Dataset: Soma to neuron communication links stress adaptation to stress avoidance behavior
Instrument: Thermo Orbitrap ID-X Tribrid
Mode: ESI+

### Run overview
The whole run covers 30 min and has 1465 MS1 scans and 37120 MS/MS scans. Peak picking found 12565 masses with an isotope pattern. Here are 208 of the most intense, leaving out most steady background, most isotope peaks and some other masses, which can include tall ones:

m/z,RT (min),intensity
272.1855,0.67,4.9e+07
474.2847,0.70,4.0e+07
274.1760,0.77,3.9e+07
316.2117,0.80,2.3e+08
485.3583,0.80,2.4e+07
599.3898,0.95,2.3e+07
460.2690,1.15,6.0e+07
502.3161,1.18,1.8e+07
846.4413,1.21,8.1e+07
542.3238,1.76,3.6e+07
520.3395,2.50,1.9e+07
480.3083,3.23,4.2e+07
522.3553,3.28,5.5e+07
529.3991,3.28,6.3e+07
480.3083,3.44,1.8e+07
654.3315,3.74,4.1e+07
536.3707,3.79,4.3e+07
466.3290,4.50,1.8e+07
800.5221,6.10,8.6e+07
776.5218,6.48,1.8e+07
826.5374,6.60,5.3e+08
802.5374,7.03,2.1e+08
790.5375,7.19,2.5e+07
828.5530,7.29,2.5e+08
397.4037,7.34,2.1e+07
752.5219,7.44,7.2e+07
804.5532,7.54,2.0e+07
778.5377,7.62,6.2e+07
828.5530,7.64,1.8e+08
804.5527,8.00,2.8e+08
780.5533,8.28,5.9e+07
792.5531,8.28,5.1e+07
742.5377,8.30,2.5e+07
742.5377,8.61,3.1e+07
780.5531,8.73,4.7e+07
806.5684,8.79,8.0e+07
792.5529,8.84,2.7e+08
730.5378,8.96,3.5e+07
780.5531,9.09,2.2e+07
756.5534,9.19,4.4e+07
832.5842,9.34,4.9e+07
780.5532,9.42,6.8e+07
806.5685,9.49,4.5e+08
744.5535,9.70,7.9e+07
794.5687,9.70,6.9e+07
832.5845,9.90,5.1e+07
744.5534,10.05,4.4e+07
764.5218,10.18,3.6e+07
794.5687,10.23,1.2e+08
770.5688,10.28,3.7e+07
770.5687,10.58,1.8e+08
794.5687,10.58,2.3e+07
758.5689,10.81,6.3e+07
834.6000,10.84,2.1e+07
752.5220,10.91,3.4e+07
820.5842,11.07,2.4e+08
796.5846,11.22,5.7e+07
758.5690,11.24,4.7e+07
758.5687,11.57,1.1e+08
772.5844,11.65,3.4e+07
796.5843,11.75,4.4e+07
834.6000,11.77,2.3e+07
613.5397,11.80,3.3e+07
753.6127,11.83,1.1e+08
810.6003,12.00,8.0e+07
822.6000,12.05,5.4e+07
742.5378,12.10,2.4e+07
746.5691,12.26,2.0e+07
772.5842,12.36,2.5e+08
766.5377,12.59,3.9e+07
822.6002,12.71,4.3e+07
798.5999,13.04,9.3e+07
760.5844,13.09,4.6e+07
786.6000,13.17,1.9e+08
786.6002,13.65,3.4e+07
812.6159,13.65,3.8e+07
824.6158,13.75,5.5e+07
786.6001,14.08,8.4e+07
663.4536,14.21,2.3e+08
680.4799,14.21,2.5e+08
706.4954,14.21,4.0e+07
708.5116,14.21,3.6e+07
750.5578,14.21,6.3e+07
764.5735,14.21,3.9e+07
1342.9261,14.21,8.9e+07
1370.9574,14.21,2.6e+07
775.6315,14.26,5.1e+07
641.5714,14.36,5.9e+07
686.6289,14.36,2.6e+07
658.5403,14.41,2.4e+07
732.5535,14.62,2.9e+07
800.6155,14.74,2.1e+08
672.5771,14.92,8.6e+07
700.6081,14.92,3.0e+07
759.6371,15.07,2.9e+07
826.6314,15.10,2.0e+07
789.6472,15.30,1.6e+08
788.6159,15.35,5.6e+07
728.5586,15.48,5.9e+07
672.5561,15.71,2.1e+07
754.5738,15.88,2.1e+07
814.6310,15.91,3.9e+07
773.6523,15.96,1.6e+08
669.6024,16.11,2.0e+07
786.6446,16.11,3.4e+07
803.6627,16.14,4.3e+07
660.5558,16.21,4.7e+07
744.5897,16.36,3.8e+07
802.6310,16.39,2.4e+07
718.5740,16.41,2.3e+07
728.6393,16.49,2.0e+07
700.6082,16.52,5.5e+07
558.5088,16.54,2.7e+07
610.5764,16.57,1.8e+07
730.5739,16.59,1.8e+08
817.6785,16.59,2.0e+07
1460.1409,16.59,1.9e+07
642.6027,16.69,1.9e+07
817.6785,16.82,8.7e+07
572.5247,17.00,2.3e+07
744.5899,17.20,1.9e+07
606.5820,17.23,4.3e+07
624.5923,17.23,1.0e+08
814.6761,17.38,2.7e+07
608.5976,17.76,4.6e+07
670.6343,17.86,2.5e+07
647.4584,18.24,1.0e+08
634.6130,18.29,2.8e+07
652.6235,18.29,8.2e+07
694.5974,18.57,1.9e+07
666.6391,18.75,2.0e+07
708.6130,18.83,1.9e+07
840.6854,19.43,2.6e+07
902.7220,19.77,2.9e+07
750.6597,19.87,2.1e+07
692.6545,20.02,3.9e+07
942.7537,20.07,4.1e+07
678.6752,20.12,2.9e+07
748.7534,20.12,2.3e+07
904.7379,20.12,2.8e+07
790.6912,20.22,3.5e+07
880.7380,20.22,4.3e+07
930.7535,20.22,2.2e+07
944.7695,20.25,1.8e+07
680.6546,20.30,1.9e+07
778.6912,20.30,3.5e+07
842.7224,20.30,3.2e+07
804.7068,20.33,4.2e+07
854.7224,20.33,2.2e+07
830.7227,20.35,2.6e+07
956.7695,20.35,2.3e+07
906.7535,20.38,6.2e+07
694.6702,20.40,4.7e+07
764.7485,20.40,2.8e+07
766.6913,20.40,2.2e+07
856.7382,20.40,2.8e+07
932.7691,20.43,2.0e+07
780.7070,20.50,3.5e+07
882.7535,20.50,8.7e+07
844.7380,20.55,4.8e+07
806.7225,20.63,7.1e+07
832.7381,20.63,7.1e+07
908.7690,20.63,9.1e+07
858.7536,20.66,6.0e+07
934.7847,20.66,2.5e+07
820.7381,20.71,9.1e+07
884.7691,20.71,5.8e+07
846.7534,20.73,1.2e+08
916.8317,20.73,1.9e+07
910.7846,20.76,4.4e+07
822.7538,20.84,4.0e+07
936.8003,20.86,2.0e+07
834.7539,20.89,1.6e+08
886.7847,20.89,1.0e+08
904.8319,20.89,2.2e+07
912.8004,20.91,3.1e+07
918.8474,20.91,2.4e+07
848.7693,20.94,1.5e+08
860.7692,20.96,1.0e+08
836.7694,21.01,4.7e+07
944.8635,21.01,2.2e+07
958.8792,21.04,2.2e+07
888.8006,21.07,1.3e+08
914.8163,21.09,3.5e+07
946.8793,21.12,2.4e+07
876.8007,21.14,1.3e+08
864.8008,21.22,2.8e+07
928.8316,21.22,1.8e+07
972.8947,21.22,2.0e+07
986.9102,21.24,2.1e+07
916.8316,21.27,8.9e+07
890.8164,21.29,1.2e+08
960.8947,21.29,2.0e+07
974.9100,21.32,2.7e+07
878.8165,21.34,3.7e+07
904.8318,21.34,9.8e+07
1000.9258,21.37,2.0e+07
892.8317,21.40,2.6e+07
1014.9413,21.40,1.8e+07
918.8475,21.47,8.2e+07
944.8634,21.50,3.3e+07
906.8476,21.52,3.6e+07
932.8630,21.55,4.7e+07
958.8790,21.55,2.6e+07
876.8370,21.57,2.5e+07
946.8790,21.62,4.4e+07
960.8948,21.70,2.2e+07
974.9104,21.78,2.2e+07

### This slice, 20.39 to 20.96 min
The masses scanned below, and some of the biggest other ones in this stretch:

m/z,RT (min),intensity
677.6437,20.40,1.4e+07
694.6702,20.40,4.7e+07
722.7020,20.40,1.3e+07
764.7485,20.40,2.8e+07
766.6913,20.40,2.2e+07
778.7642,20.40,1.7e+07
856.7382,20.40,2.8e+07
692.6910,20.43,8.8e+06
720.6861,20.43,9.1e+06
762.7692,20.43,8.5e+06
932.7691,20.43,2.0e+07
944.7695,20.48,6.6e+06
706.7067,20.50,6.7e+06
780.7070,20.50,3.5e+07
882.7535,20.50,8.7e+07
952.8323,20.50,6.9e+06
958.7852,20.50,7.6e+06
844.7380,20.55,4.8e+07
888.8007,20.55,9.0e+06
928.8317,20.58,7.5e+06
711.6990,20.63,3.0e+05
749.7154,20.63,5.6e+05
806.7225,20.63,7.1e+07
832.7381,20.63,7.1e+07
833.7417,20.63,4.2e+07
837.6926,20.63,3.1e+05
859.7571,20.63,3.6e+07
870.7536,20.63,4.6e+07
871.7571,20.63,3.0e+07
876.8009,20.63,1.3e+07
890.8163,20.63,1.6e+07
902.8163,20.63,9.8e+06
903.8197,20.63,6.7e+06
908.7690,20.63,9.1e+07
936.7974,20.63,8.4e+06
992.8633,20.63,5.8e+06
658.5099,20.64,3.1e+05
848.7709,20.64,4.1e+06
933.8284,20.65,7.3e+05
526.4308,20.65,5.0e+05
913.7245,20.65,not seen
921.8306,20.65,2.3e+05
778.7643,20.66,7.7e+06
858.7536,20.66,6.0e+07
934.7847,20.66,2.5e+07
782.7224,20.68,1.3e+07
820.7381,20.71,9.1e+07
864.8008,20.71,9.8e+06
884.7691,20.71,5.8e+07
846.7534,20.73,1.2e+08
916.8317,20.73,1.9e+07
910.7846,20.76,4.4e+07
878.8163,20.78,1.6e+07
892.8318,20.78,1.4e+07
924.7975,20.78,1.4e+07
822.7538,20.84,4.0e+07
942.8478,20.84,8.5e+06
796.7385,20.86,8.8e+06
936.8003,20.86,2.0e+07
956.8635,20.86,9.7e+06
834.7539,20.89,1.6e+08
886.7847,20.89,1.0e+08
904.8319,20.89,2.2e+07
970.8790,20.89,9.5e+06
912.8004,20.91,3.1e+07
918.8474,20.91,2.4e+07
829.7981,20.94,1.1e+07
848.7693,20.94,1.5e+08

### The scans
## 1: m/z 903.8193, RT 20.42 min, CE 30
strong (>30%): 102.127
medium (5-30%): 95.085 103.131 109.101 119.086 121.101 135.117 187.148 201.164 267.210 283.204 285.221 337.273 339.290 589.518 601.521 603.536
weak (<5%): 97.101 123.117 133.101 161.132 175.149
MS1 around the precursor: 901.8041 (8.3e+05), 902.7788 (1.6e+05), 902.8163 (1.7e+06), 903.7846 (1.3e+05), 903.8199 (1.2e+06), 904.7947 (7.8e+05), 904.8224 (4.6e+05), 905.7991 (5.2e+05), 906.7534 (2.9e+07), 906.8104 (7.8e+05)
Ion formula probably C57H108NO6+. What was isolated is the M+1 isotope of that ion. Estimated probability 0.90.

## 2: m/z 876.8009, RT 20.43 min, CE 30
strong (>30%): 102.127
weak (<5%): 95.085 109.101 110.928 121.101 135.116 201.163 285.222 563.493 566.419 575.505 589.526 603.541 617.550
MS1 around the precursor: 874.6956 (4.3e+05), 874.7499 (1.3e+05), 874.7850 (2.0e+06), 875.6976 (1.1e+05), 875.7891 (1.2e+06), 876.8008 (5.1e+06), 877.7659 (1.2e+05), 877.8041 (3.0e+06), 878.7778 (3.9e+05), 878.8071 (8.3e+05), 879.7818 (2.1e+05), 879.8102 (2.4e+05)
Composition C55H106NO6+; not identified further. Estimated probability 0.96. Class: Glycerolipids.

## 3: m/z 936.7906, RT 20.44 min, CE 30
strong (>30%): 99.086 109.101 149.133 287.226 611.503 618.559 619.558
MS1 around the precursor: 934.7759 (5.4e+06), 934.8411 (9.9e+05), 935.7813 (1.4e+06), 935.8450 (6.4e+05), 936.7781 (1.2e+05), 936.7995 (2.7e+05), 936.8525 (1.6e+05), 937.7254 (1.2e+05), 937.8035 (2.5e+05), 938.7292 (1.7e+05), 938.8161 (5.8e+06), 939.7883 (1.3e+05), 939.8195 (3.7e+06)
Ion formula probably C60H104NO6+. What was isolated is the M+2 isotope of that ion. Estimated probability 0.79. The spectrum may be mixed.

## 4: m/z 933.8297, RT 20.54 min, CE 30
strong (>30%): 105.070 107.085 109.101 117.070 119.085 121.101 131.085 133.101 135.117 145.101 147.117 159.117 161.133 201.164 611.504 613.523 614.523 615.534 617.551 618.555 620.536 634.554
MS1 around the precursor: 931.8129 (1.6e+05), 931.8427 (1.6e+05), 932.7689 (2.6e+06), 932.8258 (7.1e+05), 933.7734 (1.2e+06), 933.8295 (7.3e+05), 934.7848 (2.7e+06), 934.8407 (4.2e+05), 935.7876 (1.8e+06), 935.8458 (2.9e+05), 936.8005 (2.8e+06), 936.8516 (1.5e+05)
Small ions: 159.117 C12H15+, 147.117 C11H15+, 145.101 C11H13+, 135.117 C10H15+, 133.101 C10H13+, 131.085 C10H11+, 121.101 C9H13+, 119.085 C9H11+, 117.070 C9H9+, 109.101 C8H13+, 107.085 C8H11+, 105.070 C8H9+. The spectrum may be mixed.

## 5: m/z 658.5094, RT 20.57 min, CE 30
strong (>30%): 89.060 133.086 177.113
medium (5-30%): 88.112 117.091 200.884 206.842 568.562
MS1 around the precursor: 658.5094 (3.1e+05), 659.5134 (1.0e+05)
Ion C33H72NO11+, likely [M+NH4]+ of C33H68O11; structure open. Estimated probability 0.75. Class: Organooxygen compounds.
Candidates for C33H68O11 [M+NH4]+, with the chance of each: C13-Alcohol-10-ethoxylate, CCCCCCCCCCCCCOCCOCCOCCOCCOCCOCCOCCOCCOCCOCCO: 22%; CCCCCCCCCCCC(C)OCCOCCOCCOCCOCCOCCOCCOCCOCCOCCO: 20%; CC(C)CCCCCCCCCCOCCOCCOCCOCCOCCOCCOCCOCCOCCOCCO: 5%; none of these: 53%
Peak assignments: 133.086 C6H13O3+; 117.091 C6H13O2+; 89.060 C4H9O2+

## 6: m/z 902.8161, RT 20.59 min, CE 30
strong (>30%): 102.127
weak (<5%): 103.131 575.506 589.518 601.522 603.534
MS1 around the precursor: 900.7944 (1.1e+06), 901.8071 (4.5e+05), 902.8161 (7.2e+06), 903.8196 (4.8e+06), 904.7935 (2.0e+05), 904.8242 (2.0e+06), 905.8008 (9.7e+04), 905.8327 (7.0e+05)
Composition C57H108NO6+; not identified further. Estimated probability 0.94.

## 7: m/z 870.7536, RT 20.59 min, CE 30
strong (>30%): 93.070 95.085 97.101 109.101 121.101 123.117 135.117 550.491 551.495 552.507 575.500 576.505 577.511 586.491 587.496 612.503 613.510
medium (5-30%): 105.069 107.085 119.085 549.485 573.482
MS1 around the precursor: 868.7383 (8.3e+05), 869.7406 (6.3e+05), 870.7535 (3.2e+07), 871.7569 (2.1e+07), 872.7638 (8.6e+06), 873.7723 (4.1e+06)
Ion C55H100NO6+, likely [M+NH4]+ of C55H96O6; structure open.

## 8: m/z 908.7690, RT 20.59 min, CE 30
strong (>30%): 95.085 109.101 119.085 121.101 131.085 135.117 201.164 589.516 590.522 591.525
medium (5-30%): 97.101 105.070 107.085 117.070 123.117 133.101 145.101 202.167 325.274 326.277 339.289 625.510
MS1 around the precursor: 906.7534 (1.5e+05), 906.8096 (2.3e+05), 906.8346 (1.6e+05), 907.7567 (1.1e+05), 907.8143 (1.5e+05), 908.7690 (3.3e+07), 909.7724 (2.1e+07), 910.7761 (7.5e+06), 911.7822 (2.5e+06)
Composition C58H102NO6+; not identified further. Estimated probability 0.90.
Peak assignments: 339.289 C21H39O3+; 325.274 C20H37O3+; 201.164 C15H21+; 145.101 C11H13+; 135.117 C10H15+; 133.101 C10H13+; 131.085 C10H11+; 123.117 C9H15+; 121.101 C9H13+; 119.085 C9H11+; 117.070 C9H9+; 109.101 C8H13+; 107.085 C8H11+; 105.070 C8H9+; 97.101 C7H13+; 95.085 C7H11+

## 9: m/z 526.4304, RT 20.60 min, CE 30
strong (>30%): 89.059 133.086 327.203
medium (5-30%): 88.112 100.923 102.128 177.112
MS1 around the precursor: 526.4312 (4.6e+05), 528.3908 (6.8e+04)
Ion C27H60NO8+, likely [M+NH4]+ of C27H56O8; structure open. Estimated probability 0.97. Class: Organooxygen compounds.
Candidates for C27H56O8 [M+NH4]+, with the chance of each: CCCCCCCCCCCCCOCCOCCOCCOCCOCCOCCOCCO: 19%; CCCCCCCCCCCC(C)OCCOCCOCCOCCOCCOCCOCCO (in silico): 10%; none of these: 71%

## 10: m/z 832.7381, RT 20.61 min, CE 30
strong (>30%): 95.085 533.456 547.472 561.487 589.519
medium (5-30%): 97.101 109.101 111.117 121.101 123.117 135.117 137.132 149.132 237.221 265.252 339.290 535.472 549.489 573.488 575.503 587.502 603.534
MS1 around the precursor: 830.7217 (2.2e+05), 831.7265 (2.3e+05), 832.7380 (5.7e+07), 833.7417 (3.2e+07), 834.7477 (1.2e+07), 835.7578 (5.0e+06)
[M+NH4]+ of TG 49:3, C52H94O6 (rule-based lipid annotation). Only the total of carbons and double bonds is known.
Peak assignments: 603.534 C39H71O4+; 589.519 C38H69O4+; 587.502 C38H67O4+; 575.503 C37H67O4+; 573.488 C37H65O4+; 561.487 C36H65O4+; 547.472 C35H63O4+; 535.472 C34H63O4+; 533.456 C34H61O4+; 339.290 C21H39O3+; 265.252 C18H33O+; 237.221 C16H29O+; 149.132 C11H17+; 137.132 C10H17+; 135.117 C10H15+; 123.117 C9H15+; 121.101 C9H13+; 111.117 C8H15+; 109.101 C8H13+; 97.101 C7H13+; 95.085 C7H11+

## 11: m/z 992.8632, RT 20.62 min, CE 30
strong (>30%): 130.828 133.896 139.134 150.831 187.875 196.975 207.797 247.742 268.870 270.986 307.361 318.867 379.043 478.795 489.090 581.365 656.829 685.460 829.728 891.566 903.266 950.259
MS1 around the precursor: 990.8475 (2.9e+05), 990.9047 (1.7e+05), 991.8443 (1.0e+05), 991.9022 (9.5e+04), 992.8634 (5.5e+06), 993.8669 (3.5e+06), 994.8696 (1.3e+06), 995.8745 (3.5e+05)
Ion formula probably C64H114NO6+. Much of the strong signal is not assigned to this ion.

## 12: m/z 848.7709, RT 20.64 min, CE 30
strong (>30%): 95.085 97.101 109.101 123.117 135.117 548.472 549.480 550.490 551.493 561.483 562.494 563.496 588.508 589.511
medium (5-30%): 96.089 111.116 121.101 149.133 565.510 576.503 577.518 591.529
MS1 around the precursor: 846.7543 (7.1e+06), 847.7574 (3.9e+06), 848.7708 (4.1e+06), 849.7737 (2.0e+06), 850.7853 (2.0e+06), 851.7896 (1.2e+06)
Ion formula probably C53H102NO6+.

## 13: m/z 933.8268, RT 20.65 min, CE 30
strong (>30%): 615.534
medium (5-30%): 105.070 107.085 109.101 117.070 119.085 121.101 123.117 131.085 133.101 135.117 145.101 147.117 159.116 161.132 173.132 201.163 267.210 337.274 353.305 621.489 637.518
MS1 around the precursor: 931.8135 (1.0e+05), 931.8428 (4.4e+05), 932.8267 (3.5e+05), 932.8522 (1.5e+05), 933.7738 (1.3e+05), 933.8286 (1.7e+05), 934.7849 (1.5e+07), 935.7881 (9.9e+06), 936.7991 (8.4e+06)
Small ions: 173.132 C13H17+, 161.132 C12H17+, 159.116 C12H15+, 147.117 C11H15+, 145.101 C11H13+, 135.117 C10H15+, 133.101 C10H13+, 131.085 C10H11+, 123.117 C9H15+, 121.101 C9H13+, 119.085 C9H11+, 117.070 C9H9+, 109.101 C8H13+, 107.085 C8H11+, 105.070 C8H9+.

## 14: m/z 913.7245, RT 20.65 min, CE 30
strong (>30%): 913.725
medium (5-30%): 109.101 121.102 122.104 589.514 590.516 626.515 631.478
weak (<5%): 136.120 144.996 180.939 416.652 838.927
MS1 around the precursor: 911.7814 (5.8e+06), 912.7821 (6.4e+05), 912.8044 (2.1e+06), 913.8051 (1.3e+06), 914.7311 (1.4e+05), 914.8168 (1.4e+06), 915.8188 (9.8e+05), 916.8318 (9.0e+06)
Ion formula probably C58H98NaO6+. A better scan would help confirm this.

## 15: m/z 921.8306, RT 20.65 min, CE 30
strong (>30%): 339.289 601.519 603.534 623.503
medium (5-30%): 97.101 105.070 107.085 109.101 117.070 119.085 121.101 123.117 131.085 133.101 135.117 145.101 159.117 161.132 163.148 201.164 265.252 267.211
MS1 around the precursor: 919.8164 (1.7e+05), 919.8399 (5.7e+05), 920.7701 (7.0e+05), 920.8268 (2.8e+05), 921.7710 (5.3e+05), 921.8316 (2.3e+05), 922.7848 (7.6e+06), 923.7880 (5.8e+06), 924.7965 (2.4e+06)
Ion formula probably C57H110NO7+. The spectrum may be mixed.

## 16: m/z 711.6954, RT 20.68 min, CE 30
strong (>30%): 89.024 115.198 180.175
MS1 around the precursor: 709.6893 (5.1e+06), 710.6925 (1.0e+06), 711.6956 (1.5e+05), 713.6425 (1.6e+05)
Ion formula probably C44H91N2O4+. This ion alone may not settle the call. Estimated probability 0.70.
Peak assignments: 180.175 C12H22N+; 89.024 C3H5O3+

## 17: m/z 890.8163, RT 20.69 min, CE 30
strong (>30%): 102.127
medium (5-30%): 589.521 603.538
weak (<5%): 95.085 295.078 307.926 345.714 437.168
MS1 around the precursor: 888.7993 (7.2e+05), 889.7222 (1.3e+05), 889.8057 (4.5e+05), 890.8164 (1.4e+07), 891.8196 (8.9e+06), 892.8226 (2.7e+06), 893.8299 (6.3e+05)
Composition C56H108NO6+; not identified further. A better scan would help confirm this. Estimated probability 0.95.
Peak assignments: 95.085 C7H11+

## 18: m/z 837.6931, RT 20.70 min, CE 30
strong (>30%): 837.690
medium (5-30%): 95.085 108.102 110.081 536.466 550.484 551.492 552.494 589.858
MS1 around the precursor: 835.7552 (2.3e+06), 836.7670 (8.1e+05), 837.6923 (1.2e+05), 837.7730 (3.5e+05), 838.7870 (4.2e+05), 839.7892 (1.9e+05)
Elutes with scan 10, and together they fit one molecule, C52H94O6, as [M+NH4]+ there and [M+Na]+ here. So this ion is probably C52H94NaO6+.

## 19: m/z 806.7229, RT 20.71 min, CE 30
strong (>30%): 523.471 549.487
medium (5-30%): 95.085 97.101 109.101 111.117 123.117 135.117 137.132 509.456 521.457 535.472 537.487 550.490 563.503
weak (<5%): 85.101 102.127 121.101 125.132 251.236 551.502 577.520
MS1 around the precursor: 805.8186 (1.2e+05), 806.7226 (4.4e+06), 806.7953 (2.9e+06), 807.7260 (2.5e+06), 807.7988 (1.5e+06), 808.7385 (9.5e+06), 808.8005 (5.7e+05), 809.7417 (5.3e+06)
Ion C50H96NO6+, likely [M+NH4]+ of C50H92O6; structure open. Estimated probability 1.00. Class: Glycerolipids.
Peak assignments: 563.503 C36H67O4+; 551.502 C35H67O4+; 549.487 C35H65O4+; 537.487 C34H65O4+; 535.472 C34H63O4+; 523.471 C33H63O4+; 521.457 C33H61O4+; 509.456 C32H61O4+; 251.236 C17H31O+; 137.132 C10H17+; 135.117 C10H15+; 123.117 C9H15+; 121.101 C9H13+; 111.117 C8H15+; 109.101 C8H13+; 97.101 C7H13+; 95.085 C7H11+; 85.101 C6H13+

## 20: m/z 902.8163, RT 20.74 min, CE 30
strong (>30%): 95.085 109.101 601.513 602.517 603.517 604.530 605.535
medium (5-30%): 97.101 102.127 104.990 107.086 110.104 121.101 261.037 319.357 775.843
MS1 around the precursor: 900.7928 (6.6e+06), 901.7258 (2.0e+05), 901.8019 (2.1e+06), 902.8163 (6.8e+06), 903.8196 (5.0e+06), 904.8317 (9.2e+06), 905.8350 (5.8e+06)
Composition C57H108NO6+; not identified further.

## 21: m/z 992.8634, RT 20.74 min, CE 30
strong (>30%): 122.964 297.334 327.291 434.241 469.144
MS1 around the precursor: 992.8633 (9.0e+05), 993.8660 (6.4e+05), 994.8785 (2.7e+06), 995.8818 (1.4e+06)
Ion formula probably C64H114NO6+. Much of the strong signal is not assigned to this ion.

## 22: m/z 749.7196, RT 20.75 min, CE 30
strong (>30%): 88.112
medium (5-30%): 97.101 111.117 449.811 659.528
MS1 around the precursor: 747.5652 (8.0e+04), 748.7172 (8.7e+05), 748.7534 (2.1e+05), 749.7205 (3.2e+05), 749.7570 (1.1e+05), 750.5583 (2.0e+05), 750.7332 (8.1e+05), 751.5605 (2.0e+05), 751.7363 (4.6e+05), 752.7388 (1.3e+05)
Small ions: 111.117 C8H15+, 97.101 C7H13+, 88.112 C5H14N+.

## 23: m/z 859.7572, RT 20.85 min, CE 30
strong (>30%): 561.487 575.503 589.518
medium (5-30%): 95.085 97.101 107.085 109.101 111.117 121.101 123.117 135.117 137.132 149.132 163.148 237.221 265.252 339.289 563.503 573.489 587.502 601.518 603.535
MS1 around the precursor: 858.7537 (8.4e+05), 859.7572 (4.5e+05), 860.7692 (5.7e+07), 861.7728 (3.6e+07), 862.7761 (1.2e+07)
Ion formula probably C54H100NO6+.

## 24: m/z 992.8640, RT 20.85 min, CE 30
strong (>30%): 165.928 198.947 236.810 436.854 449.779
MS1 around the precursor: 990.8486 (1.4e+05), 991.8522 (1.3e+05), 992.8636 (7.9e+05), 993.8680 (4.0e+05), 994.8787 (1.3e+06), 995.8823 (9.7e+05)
Ion formula probably C64H114NO6+. Much of the strong signal is not assigned to this ion.

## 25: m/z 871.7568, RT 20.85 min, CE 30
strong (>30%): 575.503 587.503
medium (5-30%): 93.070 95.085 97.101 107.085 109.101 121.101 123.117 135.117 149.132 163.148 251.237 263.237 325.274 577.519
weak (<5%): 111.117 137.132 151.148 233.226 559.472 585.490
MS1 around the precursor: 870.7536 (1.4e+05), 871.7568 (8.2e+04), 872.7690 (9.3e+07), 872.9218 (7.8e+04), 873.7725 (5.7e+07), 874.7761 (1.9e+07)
Ion formula probably C55H100NO6+.

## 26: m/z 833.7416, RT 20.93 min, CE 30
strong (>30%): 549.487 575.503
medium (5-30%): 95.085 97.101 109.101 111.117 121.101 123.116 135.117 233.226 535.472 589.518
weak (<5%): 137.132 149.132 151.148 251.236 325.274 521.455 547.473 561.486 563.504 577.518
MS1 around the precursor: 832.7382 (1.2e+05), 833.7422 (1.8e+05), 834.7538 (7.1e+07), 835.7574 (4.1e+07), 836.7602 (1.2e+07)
Ion formula probably C52H98NO6+.

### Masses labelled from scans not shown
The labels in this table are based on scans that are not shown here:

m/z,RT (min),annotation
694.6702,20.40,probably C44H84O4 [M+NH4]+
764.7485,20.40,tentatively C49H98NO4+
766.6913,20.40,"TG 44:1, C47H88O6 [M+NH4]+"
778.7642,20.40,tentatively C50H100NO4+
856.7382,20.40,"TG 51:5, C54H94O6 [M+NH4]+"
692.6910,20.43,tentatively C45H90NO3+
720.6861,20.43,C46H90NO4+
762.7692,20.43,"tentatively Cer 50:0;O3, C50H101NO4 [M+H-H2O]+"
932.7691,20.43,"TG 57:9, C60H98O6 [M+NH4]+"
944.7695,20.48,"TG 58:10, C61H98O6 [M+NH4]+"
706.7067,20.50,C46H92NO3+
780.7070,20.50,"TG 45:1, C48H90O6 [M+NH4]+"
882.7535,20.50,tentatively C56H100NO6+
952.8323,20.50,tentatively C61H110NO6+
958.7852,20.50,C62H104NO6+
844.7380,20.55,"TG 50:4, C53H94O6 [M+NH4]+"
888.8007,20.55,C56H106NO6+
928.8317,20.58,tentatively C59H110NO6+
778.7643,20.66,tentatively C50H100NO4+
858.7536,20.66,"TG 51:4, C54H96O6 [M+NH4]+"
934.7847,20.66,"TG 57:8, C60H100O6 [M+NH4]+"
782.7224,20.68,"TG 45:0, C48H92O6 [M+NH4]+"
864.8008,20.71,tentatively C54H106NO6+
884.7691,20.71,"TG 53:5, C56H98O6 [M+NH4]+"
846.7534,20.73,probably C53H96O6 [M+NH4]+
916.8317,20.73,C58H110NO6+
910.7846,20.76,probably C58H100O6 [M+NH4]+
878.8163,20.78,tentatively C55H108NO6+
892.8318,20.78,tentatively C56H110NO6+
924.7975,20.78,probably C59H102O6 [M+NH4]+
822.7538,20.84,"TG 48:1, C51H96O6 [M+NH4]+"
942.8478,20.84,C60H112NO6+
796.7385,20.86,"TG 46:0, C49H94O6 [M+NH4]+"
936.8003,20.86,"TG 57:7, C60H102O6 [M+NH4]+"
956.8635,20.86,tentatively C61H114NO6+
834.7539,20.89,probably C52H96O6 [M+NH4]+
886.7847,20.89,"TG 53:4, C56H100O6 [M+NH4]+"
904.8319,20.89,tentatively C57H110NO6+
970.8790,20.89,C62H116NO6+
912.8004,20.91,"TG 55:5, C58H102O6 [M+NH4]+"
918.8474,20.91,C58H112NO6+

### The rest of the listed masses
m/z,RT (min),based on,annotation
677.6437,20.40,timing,probably [M+H]+ of the molecule that gives 694.6702 (C44H84O4)
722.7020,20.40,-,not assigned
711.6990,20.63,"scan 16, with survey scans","probably an isotope peak of 708.6860, and not the ion that its scan alone suggests"
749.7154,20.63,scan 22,not assigned
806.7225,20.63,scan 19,probably C50H92O6 [M+NH4]+
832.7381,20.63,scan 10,"TG 49:3, C52H94O6 [M+NH4]+"
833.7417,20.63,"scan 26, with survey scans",probably an isotope peak of 832.7381
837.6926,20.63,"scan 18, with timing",probably [M+Na]+ of the molecule that gives 832.7381 (TG 49:3)
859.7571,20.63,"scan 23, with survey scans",probably an isotope peak of 858.7536
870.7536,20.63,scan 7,probably C55H96O6 [M+NH4]+
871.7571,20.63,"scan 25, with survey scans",probably an isotope peak of 870.7536
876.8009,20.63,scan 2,C55H106NO6+
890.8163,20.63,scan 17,probably C56H108NO6+
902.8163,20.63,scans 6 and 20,C57H108NO6+
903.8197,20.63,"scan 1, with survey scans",probably an isotope peak of 902.8163
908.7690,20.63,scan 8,C58H102NO6+
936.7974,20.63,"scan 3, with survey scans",probably an isotope peak of 934.7847
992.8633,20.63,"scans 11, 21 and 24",tentatively C64H114NO6+ (the spectrum may be mixed)
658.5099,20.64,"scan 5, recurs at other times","probably C33H68O11 [M+NH4]+ (perhaps background, or a peak's tail)"
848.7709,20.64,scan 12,tentatively C53H102NO6+
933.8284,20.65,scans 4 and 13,not assigned
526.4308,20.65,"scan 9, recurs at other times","probably C27H56O8 [M+NH4]+ (perhaps background, or a peak's tail)"
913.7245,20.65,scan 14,"tentatively C58H98NaO6+ (not in the survey scan, so doubtful)"
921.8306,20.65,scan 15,perhaps an isotope peak of C57H110NO7+
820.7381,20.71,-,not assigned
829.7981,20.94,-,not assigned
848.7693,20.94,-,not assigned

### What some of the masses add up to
- At 20.40 min, 2 masses probably come from one molecule, C44H84O4: 694.6702 [M+NH4]+ and 677.6437 [M+H]+.
- At 20.63 min, 2 masses probably come from one molecule, TG 49:3 (C52H94O6): 832.7381 [M+NH4]+ and 837.6926 [M+Na]+.